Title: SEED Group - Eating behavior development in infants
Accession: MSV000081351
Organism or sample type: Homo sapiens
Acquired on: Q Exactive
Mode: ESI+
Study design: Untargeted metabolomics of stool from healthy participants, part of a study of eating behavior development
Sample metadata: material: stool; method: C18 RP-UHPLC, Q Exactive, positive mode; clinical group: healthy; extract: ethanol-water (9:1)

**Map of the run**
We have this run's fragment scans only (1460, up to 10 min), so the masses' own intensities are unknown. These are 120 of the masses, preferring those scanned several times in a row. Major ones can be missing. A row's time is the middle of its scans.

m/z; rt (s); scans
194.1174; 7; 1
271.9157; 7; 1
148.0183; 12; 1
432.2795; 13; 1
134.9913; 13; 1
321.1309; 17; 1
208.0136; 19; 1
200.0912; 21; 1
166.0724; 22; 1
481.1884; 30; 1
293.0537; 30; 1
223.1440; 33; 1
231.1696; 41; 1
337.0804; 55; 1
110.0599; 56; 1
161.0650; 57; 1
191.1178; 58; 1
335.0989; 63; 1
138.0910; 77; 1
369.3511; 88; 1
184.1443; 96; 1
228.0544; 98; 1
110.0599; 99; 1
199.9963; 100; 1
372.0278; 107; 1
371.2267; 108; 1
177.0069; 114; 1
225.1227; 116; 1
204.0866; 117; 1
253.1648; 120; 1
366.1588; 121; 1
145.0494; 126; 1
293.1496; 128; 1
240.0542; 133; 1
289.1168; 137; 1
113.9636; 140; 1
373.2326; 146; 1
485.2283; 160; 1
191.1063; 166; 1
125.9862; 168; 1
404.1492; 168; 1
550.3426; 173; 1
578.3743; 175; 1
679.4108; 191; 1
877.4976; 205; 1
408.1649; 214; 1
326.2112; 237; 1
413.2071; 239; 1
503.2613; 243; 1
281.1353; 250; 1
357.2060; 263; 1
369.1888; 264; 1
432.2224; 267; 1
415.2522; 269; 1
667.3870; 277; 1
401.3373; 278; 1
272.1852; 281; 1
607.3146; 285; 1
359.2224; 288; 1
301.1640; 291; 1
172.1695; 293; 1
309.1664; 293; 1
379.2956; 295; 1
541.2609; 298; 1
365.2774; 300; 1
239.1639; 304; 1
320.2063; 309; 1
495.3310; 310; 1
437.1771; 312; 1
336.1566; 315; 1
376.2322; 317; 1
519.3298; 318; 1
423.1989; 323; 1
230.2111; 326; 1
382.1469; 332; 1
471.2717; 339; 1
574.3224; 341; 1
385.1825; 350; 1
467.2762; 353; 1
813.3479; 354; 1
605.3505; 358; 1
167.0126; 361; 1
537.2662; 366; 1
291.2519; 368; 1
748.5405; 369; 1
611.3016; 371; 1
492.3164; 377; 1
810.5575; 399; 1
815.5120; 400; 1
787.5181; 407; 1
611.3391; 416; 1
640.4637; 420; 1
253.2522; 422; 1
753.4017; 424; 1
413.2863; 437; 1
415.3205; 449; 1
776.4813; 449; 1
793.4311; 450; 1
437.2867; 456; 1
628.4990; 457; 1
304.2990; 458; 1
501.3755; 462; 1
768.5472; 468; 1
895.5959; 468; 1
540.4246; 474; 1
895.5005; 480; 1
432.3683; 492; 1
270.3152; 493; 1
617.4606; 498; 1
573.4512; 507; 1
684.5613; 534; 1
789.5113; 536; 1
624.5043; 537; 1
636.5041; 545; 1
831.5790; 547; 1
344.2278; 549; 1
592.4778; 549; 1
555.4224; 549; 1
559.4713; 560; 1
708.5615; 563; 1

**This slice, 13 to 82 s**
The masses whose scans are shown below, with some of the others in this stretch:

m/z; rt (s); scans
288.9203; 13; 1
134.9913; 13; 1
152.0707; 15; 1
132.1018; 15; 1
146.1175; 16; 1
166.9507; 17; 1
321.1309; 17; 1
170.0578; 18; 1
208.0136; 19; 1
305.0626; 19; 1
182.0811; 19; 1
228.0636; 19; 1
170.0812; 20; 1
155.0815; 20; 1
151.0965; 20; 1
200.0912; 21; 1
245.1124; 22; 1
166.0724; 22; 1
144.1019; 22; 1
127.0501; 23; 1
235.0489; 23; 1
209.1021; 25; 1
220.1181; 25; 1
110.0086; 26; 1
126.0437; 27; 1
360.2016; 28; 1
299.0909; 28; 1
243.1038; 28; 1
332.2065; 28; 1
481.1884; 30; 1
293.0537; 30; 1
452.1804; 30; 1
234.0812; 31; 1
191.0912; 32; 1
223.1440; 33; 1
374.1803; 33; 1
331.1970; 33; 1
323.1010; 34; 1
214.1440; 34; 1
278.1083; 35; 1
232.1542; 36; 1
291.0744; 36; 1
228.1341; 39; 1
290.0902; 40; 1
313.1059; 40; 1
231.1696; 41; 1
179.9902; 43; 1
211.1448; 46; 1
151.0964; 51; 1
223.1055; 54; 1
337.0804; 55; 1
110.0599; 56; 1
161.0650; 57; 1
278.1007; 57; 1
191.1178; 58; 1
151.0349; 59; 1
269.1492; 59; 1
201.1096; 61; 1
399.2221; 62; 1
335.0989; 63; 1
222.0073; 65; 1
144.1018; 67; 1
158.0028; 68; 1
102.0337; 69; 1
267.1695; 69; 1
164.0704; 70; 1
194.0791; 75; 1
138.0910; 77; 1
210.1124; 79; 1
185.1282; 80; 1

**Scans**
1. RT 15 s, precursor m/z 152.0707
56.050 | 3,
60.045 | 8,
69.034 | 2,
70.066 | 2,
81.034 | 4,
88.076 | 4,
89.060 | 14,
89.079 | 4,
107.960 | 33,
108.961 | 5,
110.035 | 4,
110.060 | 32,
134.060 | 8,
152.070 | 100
Ion C8H10NO2+, likely [M+H]+ of C8H9NO2; structure open.

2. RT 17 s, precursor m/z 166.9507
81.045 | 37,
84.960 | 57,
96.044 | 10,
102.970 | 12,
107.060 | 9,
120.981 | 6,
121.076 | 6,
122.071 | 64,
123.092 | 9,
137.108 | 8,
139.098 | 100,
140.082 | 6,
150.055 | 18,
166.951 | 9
Reads as inorganic or metal-containing ion. This scan alone may not settle the call. Estimated probability 0.78.

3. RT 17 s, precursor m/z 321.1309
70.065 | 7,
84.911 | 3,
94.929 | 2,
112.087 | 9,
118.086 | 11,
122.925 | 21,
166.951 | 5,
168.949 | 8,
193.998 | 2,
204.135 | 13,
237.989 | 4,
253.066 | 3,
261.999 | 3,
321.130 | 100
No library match. Formula: undetermined. Fragments with one fitting formula: 118.086 C5H12NO2+, 112.087 C5H10N3+, 70.065 C4H8N+.

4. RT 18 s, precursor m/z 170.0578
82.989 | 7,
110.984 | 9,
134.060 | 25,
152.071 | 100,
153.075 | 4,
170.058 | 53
Ion formula probably C6H13KNO2+. This ion alone may not settle the call. Some main peaks are unassigned, so the spectrum may be mixed.

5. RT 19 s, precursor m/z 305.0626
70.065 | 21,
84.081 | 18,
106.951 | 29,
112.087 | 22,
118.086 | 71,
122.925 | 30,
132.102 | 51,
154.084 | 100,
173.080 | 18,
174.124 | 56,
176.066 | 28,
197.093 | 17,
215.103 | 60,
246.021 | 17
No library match. Formula: undetermined. Fragments with one fitting formula: 118.086 C5H12NO2+, 84.081 C5H10N+, 70.065 C4H8N+.

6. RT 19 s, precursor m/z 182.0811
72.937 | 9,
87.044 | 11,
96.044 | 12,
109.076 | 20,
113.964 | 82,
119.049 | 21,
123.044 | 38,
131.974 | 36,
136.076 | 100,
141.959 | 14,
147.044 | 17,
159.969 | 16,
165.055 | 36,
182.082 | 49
Likely Tyrosine, NC(Cc1ccc(O)cc1)C(=O)O or a close isomer (C9H11NO3, [M+H]+). Estimated probability 0.79.
Assigned peaks: 87.044 C4H7O2+ loss of C5H5NO | 96.044 C5H6NO+ loss of C4H6O2 | 119.049 C8H7O+ loss of CH5NO2 | 123.044 C7H7O2+ loss of C2H5NO | 136.076 C8H10NO+ loss of CH2O2 | 147.044 C9H7O2+ loss of H2O + NH3 | 165.055 C9H9O3+ loss of NH3 | 182.082 C9H12NO3+ (precursor)
Structure candidates for C9H11NO3 [M+H]+, most likely first: Tyrosine, NC(Cc1ccc(O)cc1)C(=O)O (0.33) | none of these (0.67)

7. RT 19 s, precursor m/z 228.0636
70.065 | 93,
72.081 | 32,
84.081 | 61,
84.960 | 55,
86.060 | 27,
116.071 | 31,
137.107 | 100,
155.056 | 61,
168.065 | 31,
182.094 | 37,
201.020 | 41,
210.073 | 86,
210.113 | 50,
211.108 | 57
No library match. Formula: undetermined. Fragments with one fitting formula: 116.071 C5H10NO2+, 86.060 C4H8NO+, 84.081 C5H10N+, 72.081 C4H10N+, 70.065 C4H8N+.

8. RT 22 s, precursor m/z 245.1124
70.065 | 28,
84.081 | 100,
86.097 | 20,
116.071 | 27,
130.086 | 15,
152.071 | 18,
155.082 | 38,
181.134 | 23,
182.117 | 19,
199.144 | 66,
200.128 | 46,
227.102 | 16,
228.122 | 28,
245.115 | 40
Ion formula probably C10H17N2O5+. Estimated probability 0.77. Likely class: Carboxylic acids and derivatives.
Assigned peaks: 70.065 C4H8N+ | 84.081 C5H10N+ | 86.097 C5H12N+ | 116.071 C5H10NO2+ | 130.086 C6H12NO2+ | 152.071 C8H10NO2+ loss of C2H7NO3 | 155.082 C7H11N2O2+ loss of C3H6O3 | 227.102 C10H15N2O4+ loss of H2O | 245.115 C10H17N2O5+ (precursor)

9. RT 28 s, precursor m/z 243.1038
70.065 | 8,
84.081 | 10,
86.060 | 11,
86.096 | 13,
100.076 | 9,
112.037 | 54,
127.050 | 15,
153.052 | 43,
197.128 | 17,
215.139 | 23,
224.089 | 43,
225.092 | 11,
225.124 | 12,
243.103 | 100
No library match. Formula: undetermined.

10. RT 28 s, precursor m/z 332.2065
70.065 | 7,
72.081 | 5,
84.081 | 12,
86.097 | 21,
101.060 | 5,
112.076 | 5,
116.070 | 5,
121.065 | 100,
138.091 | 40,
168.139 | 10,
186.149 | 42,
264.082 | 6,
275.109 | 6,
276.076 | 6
Ion formula probably C16H30NO6+. The call may need more than this one scan. Estimated probability 0.56.
Assigned peaks: 101.060 C5H9O2+ | 121.065 C8H9O+ | 168.139 C10H18NO+ | 186.149 C10H20NO2+

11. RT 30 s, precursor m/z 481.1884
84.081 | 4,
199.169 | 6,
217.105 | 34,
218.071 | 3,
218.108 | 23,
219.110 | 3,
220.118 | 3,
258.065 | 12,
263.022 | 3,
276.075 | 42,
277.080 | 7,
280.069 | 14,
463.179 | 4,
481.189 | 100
Ion C18H34NaO13+, likely [M+Na]+ of C18H34O13; structure open. This ion alone may not settle the call. Estimated probability 0.74.
Assigned peaks: 199.169 C12H23O2+ | 217.105 C8H18NaO5+ | 218.108 C17H14+• | 463.179 C18H32NaO12+ loss of H2O | 481.189 C18H34NaO13+ (precursor)

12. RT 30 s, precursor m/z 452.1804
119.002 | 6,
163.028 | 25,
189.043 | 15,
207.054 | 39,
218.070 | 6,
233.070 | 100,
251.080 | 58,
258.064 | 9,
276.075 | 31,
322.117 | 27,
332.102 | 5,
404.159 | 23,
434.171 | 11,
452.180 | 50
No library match. Ranked ion formulas (unconfirmed): C20H32NNaO7P+ 0.14. Mass differences fit H2O to 434.171.

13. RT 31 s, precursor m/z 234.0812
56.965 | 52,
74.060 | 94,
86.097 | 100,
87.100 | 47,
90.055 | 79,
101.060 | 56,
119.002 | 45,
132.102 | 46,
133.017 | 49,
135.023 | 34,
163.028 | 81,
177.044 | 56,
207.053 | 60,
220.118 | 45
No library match. Formula: undetermined. Fragments with one fitting formula: 132.102 C6H14NO2+, 101.060 C5H9O2+, 90.055 C3H8NO2+, 86.097 C5H12N+, 74.060 C3H8NO+.

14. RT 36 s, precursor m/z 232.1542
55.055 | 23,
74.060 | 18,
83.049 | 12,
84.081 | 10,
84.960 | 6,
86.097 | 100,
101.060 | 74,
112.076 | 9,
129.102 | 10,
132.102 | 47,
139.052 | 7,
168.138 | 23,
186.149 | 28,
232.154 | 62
The ion is C11H22NO4+. Estimated probability 0.97. Likely class: Fatty Acyls. This scan alone may not settle the call.
Assigned peaks: 55.055 C4H7+ | 74.060 C3H8NO+ | 83.049 C5H7O+ | 84.081 C5H10N+ | 86.097 C5H12N+ | 101.060 C5H9O2+ | 112.076 C6H10NO+ | 132.102 C6H14NO2+ | 168.138 C10H18NO+ loss of CH2O2 + H2O | 186.149 C10H20NO2+ loss of CH2O2 | 232.154 C11H22NO4+ (precursor)

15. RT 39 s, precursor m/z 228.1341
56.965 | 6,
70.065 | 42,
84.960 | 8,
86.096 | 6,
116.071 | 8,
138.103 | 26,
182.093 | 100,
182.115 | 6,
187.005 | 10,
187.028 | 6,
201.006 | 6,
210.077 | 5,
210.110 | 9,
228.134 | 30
Ion formula probably C10H18N3O3+. Estimated probability 0.62.
Assigned peaks: 70.065 C4H8N+ | 86.096 C5H12N+ | 116.071 C5H10NO2+ | 138.103 C7H12N3+ loss of C3H6O3 | 182.093 C8H12N3O2+ loss of C2H6O | 228.134 C10H18N3O3+ (precursor)

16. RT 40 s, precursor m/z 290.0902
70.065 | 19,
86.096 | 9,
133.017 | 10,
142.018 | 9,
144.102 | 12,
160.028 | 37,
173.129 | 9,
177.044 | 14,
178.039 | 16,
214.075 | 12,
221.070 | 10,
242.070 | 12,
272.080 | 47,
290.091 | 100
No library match. Ranked ion formulas (unconfirmed): C9H16N5O4S+ 0.32. Mass differences fit H2O to 272.080. Fragments with one fitting formula: 173.129 C8H17N2O2+, 144.102 C7H14NO2+, 86.096 C5H12N+, 70.065 C4H8N+.

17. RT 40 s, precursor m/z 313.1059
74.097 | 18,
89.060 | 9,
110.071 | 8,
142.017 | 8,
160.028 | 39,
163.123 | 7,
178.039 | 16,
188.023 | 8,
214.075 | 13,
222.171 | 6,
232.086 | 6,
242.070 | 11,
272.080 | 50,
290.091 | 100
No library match. Formula: undetermined. Fragments with one fitting formula: 163.123 C10H15N2+, 89.060 C4H9O2+, 74.097 C4H12N+.

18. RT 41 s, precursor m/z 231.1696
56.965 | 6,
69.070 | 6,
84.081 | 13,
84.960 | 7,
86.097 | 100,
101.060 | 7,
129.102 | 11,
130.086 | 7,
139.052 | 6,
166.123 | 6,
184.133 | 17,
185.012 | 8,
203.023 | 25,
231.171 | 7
Ion C11H23N2O3+, likely [M+H]+ of C11H22N2O3; structure open. Estimated probability 0.90. Likely class: Carboxylic acids and derivatives. This scan alone may not settle the call.
Assigned peaks: 69.070 C5H9+ | 84.081 C5H10N+ | 86.097 C5H12N+ | 101.060 C5H9O2+ | 129.102 C6H13N2O+ | 130.086 C6H12NO2+ | 166.123 C10H16NO+ | 184.133 C10H18NO2+ loss of CH5NO | 231.171 C11H23N2O3+ (precursor)

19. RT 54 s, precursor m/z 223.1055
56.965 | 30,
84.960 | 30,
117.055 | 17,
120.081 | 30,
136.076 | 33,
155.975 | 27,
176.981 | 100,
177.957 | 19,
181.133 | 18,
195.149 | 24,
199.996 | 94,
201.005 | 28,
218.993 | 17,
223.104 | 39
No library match. Formula: undetermined. Fragments with one fitting formula: 117.055 C5H9O3+.

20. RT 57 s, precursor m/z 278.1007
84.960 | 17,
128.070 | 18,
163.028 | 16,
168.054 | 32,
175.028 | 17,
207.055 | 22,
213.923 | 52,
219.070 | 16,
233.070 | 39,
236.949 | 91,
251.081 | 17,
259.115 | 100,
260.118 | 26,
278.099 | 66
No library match. Formula: undetermined.

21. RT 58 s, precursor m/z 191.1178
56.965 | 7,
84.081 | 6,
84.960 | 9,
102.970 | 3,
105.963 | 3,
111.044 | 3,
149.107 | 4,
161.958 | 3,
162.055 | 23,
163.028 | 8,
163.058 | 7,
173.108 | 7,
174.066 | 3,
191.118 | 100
Ion formula probably C11H15N2O+.

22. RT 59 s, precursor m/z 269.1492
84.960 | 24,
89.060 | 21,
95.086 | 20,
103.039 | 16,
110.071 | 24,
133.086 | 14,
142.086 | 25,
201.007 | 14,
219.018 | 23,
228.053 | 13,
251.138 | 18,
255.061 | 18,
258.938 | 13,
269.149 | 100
Ion formula probably C13H21N2O4+. Estimated probability 0.60.
Assigned peaks: 89.060 C4H9O2+ | 95.086 C7H11+ | 103.039 C4H7O3+ | 142.086 C7H12NO2+ | 251.138 C13H19N2O3+ loss of H2O | 269.149 C13H21N2O4+ (precursor)

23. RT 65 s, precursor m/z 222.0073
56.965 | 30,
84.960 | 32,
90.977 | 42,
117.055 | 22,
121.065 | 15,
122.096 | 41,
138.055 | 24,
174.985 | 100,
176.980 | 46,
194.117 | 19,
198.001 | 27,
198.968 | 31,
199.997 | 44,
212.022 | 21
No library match. Formula: undetermined.

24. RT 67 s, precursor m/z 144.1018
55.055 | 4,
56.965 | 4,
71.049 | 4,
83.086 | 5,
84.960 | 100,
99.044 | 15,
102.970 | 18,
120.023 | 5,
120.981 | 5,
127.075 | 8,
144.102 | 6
Ion formula probably C7H14NO2+. Some main peaks are unassigned, so the spectrum may be mixed.

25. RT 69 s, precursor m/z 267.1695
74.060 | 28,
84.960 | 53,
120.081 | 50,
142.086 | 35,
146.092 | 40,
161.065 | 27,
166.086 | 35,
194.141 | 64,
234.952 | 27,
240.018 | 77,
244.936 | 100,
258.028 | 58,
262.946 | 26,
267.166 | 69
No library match. Formula: undetermined. Fragments with one fitting formula: 120.081 C8H10N+, 74.060 C3H8NO+.

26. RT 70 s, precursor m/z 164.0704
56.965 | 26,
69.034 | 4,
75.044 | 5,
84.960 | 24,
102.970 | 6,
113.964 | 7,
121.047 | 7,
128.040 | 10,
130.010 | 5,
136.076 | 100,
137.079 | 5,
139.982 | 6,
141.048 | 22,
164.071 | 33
Ion C9H10NO2+, likely [M+H]+ of C9H9NO2; structure open. This scan alone may not settle the call. Estimated probability 0.79.
Assigned peaks: 69.034 C4H5O+ loss of C5H5NO | 75.044 C3H7O2+ loss of C6H3N | 136.076 C8H10NO+ loss of CO | 164.071 C9H10NO2+ (precursor)

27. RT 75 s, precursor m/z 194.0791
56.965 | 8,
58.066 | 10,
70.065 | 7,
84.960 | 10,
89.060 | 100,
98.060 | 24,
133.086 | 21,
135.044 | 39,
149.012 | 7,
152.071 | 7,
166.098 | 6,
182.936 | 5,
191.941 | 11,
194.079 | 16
Ion formula probably C8H13NNaO3+. This ion alone may not settle the call. Estimated probability 0.52.
Assigned peaks: 58.066 C3H8N+ | 70.065 C4H8N+ | 89.060 C4H9O2+ | 98.060 C5H8NO+ loss of C3H5NaO2 | 135.044 C8H7O2+ | 152.071 C8H10NO2+ | 194.079 C8H13NNaO3+ (precursor)

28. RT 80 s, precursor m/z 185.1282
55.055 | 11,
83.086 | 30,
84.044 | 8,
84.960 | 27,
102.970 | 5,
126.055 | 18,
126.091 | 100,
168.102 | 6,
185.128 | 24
Ion formula probably C9H17N2O2+. This ion alone may not settle the call. Estimated probability 0.81.
Assigned peaks: 55.055 C4H7+ | 83.086 C6H11+ | 84.044 C4H6NO+ | 126.055 C6H8NO2+ loss of C3H9N | 126.091 C7H12NO+ loss of C2H5NO | 168.102 C9H14NO2+ loss of NH3 | 185.128 C9H17N2O2+ (precursor)

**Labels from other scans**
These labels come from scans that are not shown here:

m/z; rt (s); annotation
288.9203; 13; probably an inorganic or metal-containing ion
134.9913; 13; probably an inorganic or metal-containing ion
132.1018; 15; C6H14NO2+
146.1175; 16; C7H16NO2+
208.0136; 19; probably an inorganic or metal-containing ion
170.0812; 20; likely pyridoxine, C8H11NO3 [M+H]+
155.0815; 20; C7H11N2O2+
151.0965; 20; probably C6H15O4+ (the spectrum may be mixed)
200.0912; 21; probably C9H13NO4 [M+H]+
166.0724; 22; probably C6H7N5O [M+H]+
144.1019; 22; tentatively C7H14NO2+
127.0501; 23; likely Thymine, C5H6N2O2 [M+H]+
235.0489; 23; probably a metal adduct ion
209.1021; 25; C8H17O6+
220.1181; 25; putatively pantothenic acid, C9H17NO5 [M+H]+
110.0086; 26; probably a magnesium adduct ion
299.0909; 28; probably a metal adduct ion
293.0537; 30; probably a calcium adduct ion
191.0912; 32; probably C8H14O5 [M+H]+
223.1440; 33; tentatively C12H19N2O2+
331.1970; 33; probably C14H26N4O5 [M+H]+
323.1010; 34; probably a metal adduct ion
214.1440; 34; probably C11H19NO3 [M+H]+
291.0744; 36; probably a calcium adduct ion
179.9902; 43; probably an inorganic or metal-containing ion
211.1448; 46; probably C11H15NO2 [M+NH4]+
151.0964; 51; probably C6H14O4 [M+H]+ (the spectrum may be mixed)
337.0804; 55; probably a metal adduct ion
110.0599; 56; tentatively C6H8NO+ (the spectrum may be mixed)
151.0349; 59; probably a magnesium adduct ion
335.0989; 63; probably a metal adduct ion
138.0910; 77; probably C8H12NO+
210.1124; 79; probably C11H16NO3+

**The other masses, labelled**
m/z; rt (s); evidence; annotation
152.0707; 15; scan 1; probably C8H9NO2 [M+H]+
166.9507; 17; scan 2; probably an inorganic or metal-containing ion
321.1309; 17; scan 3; unknown
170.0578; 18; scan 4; tentatively C6H13KNO2+ (the spectrum may be mixed)
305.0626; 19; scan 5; unknown
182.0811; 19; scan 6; likely Tyrosine or an isomer, C9H11NO3 [M+H]+
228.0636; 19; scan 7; unknown
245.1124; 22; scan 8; tentatively C10H17N2O5+
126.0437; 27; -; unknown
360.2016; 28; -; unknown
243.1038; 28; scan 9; unknown
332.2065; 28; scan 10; tentatively C16H30NO6+
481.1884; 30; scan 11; probably C18H34O13 [M+Na]+
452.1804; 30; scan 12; unknown
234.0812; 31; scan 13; unknown
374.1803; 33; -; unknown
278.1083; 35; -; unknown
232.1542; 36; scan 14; probably C11H22NO4+
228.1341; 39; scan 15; tentatively C10H18N3O3+
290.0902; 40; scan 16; unknown
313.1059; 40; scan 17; unknown
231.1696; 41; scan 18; probably C11H22N2O3 [M+H]+
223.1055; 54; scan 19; unknown
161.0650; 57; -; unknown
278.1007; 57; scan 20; unknown
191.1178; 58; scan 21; tentatively C11H15N2O+
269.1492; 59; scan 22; tentatively C13H21N2O4+
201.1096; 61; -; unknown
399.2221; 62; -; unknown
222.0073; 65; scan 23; unknown
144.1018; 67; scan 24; tentatively C7H14NO2+ (the spectrum may be mixed)
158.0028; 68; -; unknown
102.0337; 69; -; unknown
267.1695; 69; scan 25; unknown
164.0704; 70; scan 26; probably C9H9NO2 [M+H]+
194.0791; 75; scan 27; tentatively C8H13NNaO3+
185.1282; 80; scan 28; tentatively C9H17N2O2+